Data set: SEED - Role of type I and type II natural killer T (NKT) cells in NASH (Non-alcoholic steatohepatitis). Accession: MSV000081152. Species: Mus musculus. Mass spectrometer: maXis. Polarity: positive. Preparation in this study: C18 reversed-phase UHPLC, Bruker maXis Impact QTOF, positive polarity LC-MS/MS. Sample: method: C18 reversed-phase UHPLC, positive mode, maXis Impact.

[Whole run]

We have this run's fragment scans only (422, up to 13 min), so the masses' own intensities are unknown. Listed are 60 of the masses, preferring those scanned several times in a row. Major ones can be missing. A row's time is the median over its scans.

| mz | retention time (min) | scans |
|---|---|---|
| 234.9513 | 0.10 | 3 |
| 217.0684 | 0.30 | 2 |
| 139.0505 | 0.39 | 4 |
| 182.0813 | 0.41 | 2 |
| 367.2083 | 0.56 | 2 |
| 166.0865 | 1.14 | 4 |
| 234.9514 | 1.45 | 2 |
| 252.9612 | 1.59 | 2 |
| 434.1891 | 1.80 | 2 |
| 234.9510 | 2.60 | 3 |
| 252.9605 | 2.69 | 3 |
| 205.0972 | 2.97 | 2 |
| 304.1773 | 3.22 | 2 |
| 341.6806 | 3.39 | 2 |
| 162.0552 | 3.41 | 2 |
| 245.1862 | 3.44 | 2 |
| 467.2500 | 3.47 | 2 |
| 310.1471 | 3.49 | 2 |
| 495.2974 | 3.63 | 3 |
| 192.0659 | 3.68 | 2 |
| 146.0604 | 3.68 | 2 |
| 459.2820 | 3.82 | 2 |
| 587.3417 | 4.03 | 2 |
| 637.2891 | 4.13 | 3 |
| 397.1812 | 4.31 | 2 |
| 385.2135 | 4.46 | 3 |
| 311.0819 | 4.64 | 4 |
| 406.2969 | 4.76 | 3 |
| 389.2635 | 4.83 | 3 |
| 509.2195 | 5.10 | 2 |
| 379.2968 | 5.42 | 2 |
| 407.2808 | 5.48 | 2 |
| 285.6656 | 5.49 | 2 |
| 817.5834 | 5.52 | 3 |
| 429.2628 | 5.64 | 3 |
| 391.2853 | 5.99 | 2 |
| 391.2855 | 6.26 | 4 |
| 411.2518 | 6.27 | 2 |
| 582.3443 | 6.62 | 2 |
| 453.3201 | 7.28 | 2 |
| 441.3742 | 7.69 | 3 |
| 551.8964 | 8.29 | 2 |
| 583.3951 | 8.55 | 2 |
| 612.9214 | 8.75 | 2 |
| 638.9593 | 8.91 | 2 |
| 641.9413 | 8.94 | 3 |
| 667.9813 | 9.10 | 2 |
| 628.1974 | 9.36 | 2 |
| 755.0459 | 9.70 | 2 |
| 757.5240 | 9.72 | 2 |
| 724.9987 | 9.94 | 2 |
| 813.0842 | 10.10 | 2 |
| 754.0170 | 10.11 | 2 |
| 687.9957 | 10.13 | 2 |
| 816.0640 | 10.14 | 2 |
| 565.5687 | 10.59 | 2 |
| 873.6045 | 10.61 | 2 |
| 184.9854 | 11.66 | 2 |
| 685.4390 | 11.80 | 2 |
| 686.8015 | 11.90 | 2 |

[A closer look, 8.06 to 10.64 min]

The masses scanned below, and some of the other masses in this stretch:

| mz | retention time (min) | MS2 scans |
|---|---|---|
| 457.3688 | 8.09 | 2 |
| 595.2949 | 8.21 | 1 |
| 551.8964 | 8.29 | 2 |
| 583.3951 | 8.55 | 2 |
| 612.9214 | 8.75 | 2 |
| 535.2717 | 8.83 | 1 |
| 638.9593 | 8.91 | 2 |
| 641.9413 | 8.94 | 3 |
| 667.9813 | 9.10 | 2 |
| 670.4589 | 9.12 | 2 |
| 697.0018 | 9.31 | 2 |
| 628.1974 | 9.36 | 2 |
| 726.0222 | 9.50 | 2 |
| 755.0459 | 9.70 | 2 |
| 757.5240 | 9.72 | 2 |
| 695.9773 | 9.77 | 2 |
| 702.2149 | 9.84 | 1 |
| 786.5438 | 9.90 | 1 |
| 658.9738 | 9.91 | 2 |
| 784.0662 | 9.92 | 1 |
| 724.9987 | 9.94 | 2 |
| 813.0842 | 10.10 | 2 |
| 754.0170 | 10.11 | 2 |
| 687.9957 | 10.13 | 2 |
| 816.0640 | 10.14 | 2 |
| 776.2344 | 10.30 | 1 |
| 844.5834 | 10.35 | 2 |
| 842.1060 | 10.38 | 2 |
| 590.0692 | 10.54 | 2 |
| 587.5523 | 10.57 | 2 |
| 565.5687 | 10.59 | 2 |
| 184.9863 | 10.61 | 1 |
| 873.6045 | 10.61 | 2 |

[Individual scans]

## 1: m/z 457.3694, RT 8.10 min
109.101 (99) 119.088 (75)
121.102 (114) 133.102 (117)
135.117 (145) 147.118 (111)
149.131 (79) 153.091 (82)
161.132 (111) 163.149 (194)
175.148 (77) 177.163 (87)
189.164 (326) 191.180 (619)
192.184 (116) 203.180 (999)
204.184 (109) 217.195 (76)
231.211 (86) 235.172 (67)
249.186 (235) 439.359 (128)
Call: [M+H]+ of C30H48O3; a weak lead is Oleanolic acid, CC1(C)CCC2(C(=O)O)CCC3(C)C(=CCC4C5(C)CCC(O)C(C)(C)C5CCC43C)C2C1 or something close to it. (p = 0.69). Likely class: Prenol lipids.
Ranked candidates for C30H48O3 [M+H]+:
  21% Oleanolic acid, CC1(C)CCC2(C(=O)O)CCC3(C)C(=CCC4C5(C)CCC(O)C(C)(C)C5CCC43C)C2C1
  12% Ursolic acid, CC1CCC2(C(=O)O)CCC3(C)C(=CCC4C5(C)CCC(O)C(C)(C)C5CCC43C)C2C1C
  7% Katonic acid, CC1(C(=O)O)CCC2(C)CCC3(C)C(=CCC4C5(C)CCC(O)C(C)(C)C5CCC43C)C2C1
  5% Ursolic acid (Malol), CC1CC(C(=O)O)C2CCC3(C)C(=CCC4C5(C)CCC(O)C(C)(C)C5CCC43C)C2C1C
  5% Oleanolic Acid (Caryophyllin), CC1(C)CC(C(=O)O)C2CCC3(C)C(=CCC4C5(C)CCC(O)C(C)(C)C5CCC43C)C2C1
  50% something else
Peak formulas, by exact mass:
  439.359 = C30H47O2+ loss of H2O
  249.186 = C16H25O2+
  231.211 = C17H27+
  203.180 = C15H23+
  191.180 = C14H23+
  189.164 = C14H21+
  175.148 = C13H19+
  163.149 = C12H19+
  161.132 = C12H17+
  153.091 = C9H13O2+
  147.118 = C11H15+
  135.117 = C10H15+
  133.102 = C10H13+
  121.102 = C9H13+
  109.101 = C8H13+

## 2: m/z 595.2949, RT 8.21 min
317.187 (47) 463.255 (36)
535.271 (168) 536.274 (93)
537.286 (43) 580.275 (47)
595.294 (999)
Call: Losses from the precursor: C5H8O4 to 463.255. No formula scored well. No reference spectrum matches.

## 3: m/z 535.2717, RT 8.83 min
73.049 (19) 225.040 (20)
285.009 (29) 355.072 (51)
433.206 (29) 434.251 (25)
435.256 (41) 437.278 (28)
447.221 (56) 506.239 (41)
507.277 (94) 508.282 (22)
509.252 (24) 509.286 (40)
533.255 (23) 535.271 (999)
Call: Likely siloxane background ion. A better scan would help confirm this. (p = 0.93)

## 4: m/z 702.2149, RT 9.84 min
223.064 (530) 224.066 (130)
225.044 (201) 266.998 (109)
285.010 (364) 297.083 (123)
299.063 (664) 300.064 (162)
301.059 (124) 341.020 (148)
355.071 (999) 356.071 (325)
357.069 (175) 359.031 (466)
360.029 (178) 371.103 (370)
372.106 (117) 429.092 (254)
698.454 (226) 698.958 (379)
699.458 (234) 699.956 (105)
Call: Likely siloxane background ion. (p = 0.95)

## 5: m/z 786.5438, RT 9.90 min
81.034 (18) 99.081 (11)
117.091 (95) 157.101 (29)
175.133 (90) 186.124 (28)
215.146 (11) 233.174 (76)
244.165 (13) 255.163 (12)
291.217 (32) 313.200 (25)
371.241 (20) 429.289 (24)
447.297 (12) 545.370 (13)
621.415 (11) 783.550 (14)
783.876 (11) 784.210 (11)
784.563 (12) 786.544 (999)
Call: Small ions: 157.101 C12H13+, 99.081 C6H11O+, 81.034 C5H5O+. No formula scored well. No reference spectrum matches.

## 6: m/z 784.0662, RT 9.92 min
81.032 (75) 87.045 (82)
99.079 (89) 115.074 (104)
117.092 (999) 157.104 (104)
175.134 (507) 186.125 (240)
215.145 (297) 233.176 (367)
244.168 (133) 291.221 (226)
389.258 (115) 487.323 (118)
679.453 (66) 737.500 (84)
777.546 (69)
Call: Small ions: 117.092 C6H13O2+, 87.045 C4H7O2+. No formula scored well. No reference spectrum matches.

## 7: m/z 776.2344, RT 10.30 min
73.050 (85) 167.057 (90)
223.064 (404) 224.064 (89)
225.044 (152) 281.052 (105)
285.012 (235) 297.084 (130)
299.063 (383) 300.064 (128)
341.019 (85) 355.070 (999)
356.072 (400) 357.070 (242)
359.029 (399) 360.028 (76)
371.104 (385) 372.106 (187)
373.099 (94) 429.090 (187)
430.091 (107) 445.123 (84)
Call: Small ions: 167.057 C6H7N4O2+. No formula scored well. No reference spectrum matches.

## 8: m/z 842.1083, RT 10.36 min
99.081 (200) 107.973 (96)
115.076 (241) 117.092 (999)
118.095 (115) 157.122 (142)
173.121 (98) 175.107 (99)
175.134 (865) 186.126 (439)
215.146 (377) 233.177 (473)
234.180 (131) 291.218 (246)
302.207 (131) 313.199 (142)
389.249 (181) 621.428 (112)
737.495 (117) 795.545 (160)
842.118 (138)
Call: Small ions: 117.092 C6H13O2+, 115.076 C6H11O2+, 99.081 C6H11O+. No formula scored well. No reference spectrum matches.

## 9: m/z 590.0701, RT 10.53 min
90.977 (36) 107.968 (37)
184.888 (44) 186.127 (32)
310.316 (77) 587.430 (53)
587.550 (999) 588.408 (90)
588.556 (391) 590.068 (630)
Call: Likely inorganic or metal-containing ion. (p = 0.80)

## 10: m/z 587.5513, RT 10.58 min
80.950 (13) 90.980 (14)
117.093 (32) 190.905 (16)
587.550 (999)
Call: Ion formula C36H72N2NaO2+; adduct and structure open. Another ion of the same compound would help confirm this.

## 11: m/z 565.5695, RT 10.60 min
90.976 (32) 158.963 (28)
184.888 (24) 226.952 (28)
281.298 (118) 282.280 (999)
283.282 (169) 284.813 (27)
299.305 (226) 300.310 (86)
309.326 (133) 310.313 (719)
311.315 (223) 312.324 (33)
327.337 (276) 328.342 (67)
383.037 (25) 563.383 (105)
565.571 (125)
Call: Ion formula probably C36H73N2O2+. This spectrum alone may not be enough to confirm it.

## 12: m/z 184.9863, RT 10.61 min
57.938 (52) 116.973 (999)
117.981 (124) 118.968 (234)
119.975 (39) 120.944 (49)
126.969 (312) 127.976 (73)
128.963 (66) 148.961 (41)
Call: Likely inorganic or metal-containing ion. (p = 0.80)

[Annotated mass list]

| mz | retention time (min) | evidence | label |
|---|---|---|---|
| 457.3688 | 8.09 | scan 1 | tentatively Oleanolic acid or an isomer, C30H48O3 [M+H]+ |
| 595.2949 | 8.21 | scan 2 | not assigned |
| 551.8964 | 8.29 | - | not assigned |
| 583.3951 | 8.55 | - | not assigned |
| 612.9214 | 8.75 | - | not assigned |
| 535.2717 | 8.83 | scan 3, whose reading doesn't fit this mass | not assigned |
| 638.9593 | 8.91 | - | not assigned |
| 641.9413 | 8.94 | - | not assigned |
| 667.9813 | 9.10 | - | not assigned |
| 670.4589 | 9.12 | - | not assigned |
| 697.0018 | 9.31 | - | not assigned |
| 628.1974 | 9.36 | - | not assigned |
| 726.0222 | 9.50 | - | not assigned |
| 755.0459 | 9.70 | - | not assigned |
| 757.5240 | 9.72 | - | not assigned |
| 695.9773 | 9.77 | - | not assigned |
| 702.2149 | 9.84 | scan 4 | probably a siloxane background ion |
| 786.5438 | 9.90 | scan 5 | not assigned |
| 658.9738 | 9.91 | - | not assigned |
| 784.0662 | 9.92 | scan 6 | not assigned |
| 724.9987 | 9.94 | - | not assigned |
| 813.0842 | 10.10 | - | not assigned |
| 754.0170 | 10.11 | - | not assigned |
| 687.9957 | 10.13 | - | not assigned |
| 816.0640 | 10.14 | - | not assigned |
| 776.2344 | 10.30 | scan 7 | not assigned |
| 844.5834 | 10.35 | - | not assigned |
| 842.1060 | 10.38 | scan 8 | not assigned |
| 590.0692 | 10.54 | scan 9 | probably an inorganic or metal-containing ion |
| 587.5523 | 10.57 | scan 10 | probably C36H72N2NaO2+ |
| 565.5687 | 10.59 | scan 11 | tentatively C36H73N2O2+ |
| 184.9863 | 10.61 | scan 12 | probably an inorganic or metal-containing ion |
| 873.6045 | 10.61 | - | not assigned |